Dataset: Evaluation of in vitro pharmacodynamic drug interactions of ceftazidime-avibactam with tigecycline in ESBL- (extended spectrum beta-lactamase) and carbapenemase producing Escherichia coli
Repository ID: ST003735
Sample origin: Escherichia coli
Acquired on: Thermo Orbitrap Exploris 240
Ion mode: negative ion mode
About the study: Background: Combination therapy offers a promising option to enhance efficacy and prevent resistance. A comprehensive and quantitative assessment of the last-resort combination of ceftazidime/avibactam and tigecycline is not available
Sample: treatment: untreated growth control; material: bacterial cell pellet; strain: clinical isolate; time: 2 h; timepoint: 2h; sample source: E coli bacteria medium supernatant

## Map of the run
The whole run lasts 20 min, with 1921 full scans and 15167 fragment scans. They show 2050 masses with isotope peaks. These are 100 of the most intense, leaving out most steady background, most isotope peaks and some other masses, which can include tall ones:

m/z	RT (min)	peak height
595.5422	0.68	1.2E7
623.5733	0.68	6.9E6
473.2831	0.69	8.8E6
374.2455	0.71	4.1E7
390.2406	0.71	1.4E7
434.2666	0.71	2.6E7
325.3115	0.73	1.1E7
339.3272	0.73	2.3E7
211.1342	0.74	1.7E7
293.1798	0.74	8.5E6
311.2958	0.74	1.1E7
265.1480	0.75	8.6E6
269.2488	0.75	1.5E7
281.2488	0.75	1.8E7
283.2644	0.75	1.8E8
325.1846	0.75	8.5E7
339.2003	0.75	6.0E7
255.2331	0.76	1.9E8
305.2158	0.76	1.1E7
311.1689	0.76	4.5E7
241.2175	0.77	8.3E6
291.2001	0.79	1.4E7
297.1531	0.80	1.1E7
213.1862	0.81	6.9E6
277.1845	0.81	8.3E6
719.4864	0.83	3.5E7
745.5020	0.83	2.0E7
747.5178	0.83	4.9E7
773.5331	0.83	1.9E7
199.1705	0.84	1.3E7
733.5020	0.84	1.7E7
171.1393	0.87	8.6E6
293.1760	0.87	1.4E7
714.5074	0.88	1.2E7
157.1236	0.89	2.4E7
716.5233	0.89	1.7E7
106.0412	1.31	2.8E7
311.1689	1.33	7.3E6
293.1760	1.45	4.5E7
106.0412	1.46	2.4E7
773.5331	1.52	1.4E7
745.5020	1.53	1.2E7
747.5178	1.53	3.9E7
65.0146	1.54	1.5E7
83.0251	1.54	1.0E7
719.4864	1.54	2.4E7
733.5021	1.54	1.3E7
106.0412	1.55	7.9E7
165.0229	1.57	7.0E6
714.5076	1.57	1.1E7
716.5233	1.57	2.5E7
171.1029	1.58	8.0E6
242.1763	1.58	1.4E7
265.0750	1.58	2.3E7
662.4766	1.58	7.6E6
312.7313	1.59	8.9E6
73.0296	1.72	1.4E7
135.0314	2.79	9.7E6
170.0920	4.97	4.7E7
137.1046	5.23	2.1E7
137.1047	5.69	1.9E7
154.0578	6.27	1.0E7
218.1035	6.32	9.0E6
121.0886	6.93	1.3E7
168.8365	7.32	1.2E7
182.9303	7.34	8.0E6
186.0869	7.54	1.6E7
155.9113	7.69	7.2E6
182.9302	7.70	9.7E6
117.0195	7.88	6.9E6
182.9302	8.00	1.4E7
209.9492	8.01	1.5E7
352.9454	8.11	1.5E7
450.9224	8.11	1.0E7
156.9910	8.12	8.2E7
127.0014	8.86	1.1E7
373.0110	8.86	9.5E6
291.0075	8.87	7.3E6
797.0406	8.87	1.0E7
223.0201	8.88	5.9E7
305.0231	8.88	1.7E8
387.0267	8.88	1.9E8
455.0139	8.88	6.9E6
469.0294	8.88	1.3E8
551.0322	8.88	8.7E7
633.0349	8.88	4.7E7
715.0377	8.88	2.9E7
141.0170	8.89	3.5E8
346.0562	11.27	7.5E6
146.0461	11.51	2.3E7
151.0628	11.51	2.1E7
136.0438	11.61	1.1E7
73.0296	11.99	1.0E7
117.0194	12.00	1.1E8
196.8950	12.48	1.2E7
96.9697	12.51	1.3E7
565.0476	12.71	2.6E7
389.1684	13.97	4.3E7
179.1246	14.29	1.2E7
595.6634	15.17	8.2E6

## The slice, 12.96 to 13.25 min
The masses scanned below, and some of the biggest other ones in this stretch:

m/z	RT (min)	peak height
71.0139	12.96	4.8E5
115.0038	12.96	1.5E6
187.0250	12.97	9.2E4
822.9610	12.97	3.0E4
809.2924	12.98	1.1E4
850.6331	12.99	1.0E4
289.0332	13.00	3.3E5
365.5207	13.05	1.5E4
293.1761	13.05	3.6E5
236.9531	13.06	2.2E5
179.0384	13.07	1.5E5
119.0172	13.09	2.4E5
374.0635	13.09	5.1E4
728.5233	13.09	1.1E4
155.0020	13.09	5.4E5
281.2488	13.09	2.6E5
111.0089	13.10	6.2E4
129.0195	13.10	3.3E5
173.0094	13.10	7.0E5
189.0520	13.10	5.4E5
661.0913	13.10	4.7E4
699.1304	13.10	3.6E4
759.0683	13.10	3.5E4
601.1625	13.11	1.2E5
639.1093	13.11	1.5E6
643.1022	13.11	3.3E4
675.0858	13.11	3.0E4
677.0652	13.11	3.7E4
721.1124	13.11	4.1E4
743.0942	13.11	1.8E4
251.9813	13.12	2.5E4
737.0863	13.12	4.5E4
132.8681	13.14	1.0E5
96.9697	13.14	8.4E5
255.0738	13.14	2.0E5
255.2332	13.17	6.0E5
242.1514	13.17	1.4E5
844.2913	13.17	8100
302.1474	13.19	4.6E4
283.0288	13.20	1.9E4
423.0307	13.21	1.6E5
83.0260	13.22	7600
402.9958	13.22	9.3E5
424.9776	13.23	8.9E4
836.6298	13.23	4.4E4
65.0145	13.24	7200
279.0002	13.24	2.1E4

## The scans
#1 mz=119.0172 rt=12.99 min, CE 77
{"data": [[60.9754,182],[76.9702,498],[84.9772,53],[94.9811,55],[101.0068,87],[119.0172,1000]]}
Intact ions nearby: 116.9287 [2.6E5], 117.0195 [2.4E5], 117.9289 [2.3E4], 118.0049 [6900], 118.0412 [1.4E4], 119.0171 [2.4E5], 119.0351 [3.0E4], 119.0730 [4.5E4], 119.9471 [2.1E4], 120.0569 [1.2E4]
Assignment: Tentative composition C4H7O2S-.
Peaks: 119.0172 C4H7O2S- (precursor) | 101.0068 C4H5OS- loss of H2O | 76.9702 CHO2S- loss of C3H6 | 60.9754 CHOS- loss of C3H6O

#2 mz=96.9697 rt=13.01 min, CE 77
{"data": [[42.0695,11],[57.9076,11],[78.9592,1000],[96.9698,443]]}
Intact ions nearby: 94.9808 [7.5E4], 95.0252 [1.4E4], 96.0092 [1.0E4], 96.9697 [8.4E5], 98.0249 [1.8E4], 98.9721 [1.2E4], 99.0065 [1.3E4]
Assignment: Composition H2O4P-; not identified further. Possibly formed in the source.
Peaks: 96.9698 H2O4P- (precursor) | 78.9592 O3P- loss of H2O

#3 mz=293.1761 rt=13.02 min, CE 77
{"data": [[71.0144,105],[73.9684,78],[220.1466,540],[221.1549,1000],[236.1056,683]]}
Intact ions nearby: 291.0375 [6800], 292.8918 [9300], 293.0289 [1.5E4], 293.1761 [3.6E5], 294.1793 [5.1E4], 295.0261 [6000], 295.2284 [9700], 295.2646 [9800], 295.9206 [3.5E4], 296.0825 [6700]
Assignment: Precursor ion composition C17H25O4-; no structure assigned.
Peaks: 236.1056 C13H16O4-• | 221.1549 C14H21O2- loss of C3H4O2 | 220.1466 C14H20O2-• | 71.0144 C3H3O2-

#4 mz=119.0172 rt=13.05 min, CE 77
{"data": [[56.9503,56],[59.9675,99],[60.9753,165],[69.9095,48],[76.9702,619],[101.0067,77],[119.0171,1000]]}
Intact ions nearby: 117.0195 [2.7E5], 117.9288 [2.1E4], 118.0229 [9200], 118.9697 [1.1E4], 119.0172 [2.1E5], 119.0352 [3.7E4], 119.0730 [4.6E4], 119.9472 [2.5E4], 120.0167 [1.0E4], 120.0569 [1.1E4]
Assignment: Tentative composition C4H7O2S-.
Peaks: 119.0171 C4H7O2S- (precursor) | 101.0067 C4H5OS- loss of H2O | 76.9702 CHO2S- loss of C3H6 | 60.9753 CHOS- loss of C3H6O

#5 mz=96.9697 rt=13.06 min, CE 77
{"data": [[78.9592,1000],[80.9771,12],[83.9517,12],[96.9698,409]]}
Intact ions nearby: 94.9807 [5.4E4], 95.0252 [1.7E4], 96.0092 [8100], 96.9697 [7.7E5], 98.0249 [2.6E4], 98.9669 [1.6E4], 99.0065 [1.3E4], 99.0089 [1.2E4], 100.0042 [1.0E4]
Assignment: Composition H2O4P-; not identified further. Possibly formed in the source.
Peaks: 96.9698 H2O4P- (precursor) | 78.9592 O3P- loss of H2O

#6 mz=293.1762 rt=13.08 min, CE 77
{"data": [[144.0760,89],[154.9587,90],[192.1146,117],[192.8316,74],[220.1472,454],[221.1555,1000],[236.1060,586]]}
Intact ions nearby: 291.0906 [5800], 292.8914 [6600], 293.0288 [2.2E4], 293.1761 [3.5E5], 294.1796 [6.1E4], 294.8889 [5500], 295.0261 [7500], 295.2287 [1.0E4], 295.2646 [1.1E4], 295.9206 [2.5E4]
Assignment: Ranked ion formulas (unconfirmed): C17H25O4-, score 0.84. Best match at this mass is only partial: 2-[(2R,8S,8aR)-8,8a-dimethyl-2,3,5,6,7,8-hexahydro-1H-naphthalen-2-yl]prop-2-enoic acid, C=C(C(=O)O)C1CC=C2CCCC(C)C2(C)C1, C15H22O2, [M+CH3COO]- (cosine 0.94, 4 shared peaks).

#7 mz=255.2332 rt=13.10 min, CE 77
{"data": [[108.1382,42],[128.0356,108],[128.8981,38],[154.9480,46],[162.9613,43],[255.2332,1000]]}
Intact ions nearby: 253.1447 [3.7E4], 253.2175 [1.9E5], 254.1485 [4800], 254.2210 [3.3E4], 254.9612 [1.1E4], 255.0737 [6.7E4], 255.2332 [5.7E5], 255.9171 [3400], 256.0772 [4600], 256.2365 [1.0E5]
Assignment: Tentative composition C16H31O2-.

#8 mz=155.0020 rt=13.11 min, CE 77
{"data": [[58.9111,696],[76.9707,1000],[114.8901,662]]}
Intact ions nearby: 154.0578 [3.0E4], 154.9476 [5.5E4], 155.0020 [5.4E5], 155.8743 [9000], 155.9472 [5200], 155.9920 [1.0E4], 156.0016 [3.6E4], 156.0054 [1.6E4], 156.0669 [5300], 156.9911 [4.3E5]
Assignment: Tentative composition C3H7O5S-.

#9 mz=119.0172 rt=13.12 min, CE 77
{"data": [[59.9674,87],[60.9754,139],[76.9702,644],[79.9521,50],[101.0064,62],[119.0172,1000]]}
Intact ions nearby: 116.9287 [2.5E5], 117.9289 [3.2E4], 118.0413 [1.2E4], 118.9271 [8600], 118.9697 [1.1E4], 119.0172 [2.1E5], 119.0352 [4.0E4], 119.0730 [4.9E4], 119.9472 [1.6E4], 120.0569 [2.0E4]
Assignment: Tentative composition C4H7O2S-.
Peaks: 119.0172 C4H7O2S- (precursor) | 101.0064 C4H5OS- loss of H2O | 76.9702 CHO2S- loss of C3H6 | 60.9754 CHOS- loss of C3H6O

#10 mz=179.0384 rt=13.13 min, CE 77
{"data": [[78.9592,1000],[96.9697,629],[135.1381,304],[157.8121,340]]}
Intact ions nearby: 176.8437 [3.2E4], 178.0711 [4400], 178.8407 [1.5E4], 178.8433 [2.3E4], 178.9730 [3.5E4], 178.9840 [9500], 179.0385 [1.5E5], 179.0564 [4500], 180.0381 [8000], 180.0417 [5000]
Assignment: Reads as inorganic or metal-containing ion.

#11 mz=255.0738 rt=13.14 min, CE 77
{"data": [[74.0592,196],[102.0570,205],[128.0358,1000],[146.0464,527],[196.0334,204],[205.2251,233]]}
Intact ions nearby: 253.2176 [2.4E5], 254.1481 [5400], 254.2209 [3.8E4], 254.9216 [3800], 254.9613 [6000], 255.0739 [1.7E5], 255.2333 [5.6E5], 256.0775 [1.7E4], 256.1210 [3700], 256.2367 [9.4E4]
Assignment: Tentative composition C9H11N4O5-. The spectrum may be mixed.
Peaks: 146.0464 C5H8NO4- | 128.0358 C5H6NO3- | 102.0570 C4H8NO2-

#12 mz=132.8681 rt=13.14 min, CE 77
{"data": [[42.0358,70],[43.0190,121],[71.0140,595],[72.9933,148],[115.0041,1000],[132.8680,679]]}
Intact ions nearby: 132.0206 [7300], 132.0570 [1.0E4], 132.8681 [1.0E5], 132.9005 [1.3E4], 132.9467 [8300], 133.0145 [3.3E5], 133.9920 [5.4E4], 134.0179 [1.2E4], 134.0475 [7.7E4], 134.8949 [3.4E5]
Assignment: No confident formula. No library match. The spectrum may be mixed.

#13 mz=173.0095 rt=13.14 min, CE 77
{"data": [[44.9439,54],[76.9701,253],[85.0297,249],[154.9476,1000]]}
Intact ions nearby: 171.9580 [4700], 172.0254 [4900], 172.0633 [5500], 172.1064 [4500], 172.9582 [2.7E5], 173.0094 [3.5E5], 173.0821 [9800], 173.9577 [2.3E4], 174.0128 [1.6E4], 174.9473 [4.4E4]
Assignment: Composition C6H5O6-; not identified further. Much of the strong signal is not assigned to this ion.

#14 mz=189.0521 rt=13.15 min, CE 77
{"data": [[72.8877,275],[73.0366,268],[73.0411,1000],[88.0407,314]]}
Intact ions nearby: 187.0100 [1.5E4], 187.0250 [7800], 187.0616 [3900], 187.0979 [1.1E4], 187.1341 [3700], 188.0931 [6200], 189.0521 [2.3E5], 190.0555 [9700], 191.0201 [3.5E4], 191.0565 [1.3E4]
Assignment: C6H9N2O5-; most likely C6H10N2O5 as [M-H]-. No structure assigned. Class: Carboxylic acids and derivatives.
Candidates for C6H10N2O5 [M-H]-, with the chance of each: Glycyl-dl-aspartic acid, NCC(=O)NC(CC(=O)O)C(=O)O 0.40 | NC(=O)CN(CC(=O)O)CC(=O)O 0.03 | CC(NC(=O)C(N)C(=O)O)C(=O)O (in silico) 0.03 | none of these 0.54
Peaks: 88.0407 C3H6NO2- | 73.0411 C2H5N2O-

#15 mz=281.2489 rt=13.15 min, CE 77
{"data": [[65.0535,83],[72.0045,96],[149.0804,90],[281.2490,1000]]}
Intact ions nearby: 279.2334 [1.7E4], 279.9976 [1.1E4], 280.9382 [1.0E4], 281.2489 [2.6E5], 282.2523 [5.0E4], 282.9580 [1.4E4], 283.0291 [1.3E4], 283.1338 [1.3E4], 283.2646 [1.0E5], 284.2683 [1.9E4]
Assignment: Composition C18H33O2-; not identified further.

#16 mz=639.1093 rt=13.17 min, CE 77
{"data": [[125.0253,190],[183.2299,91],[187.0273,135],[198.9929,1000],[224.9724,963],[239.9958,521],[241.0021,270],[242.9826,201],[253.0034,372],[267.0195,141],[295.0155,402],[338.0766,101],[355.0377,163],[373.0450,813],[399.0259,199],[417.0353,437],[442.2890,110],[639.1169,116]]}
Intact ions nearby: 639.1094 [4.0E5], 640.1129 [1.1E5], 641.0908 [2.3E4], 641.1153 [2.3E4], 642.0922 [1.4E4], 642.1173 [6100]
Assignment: Tentative composition C26H23N8O8S2-. A better scan would help confirm this.
Peaks: 241.0021 C6H9O8S- | 125.0253 C6H5O3-

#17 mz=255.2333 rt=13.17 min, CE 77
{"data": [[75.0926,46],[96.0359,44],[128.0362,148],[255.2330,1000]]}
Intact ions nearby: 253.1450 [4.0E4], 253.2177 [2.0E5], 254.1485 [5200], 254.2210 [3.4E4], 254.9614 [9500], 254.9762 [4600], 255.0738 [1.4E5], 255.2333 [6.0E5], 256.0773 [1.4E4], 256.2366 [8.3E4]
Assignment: Tentative composition C16H31O2-.

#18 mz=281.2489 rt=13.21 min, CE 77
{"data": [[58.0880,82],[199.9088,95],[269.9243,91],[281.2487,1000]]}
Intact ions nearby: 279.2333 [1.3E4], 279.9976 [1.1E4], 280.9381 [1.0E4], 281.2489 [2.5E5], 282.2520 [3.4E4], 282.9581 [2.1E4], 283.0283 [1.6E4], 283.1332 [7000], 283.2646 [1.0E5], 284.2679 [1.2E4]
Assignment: Composition C18H33O2-; not identified further.

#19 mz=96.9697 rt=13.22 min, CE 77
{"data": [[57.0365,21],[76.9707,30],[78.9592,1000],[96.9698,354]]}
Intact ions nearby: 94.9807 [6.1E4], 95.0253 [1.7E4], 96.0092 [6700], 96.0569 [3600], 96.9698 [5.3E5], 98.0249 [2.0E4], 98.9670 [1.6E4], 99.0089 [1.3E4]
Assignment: Tentative composition CH2ClO3-.
Candidates for CH3ClO3 [M-H]-, with the chance of each: chloromethanetriol, OC(O)(O)Cl 0.37 | none of these 0.63
Peaks: 96.9698 CH2ClO3- (precursor) | 78.9592 CClO2- loss of H2O

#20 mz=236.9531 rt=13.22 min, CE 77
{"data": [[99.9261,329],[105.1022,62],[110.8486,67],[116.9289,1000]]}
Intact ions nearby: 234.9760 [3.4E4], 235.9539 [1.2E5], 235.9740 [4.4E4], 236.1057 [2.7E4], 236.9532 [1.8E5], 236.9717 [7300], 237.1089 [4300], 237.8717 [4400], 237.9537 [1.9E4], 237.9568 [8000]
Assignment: Reads as inorganic or metal-containing ion.

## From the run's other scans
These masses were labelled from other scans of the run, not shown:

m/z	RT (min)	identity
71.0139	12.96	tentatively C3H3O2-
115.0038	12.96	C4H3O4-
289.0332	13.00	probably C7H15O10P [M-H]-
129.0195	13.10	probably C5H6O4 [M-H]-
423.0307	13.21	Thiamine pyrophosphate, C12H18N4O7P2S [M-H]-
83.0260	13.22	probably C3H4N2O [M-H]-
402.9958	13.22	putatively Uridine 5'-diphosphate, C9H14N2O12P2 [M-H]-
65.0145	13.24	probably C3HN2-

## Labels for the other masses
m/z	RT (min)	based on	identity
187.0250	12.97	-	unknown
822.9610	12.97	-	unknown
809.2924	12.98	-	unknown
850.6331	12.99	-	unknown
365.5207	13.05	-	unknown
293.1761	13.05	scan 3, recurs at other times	C17H25O4- (perhaps background, or a peak's tail)
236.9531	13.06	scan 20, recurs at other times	probably an inorganic or metal-containing ion (perhaps background, or a peak's tail)
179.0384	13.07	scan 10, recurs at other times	probably an inorganic or metal-containing ion (perhaps background, or a peak's tail)
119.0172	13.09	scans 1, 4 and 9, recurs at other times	tentatively C4H7O2S- (perhaps background, or a peak's tail)
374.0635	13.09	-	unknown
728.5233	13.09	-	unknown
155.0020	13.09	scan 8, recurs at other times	tentatively C3H7O5S- (perhaps background, or a peak's tail)
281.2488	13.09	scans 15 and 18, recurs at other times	probably C18H33O2- (perhaps background, or a peak's tail)
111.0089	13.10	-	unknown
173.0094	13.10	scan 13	probably C6H5O6- (the spectrum may be mixed)
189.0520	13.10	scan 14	probably C6H10N2O5 [M-H]-
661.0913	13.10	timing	probably [M+Na-2H]- of the molecule that gives 639.1093 (tentatively C26H24N8O8S2)
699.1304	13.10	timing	probably [M+CH3COO]- of the molecule that gives 639.1093 (tentatively C26H24N8O8S2)
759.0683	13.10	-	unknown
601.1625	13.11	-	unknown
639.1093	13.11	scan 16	tentatively C26H23N8O8S2-, which with 699.1304, 675.0858, 661.0913 and 721.1124 fits [M-H]- of C26H24N8O8S2
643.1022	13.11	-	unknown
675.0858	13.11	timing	probably [M+Cl]- of the molecule that gives 639.1093 (tentatively C26H24N8O8S2)
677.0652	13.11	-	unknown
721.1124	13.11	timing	probably [M-H+CH3COONa]- of the molecule that gives 639.1093 (tentatively C26H24N8O8S2)
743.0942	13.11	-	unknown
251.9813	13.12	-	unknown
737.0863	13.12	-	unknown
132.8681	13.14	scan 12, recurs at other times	unknown (perhaps background, or a peak's tail)
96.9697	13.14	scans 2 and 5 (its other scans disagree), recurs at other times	probably H2O4P- (perhaps background, or a peak's tail)
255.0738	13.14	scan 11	tentatively C9H11N4O5- (the spectrum may be mixed)
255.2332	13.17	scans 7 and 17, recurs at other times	tentatively C16H31O2- (perhaps background, or a peak's tail)
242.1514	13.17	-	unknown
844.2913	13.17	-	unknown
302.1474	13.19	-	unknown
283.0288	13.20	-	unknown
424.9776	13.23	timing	probably [M+Na-2H]- of the molecule that gives 402.9958 (putatively Uridine 5'-diphosphate)
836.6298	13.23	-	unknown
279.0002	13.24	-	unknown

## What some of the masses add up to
- At 13.11 min, 5 masses probably come from one molecule, C26H24N8O8S2: 639.1093 [M-H]-, 699.1304 [M+CH3COO]-, 675.0858 [M+Cl]-, 661.0913 [M+Na-2H]- and 721.1124 [M-H+CH3COONa]-.
- At 13.22 min, 2 masses probably come from one molecule, putatively Uridine 5'-diphosphate (C9H14N2O12P2): 402.9958 [M-H]- and 424.9776 [M+Na-2H]-.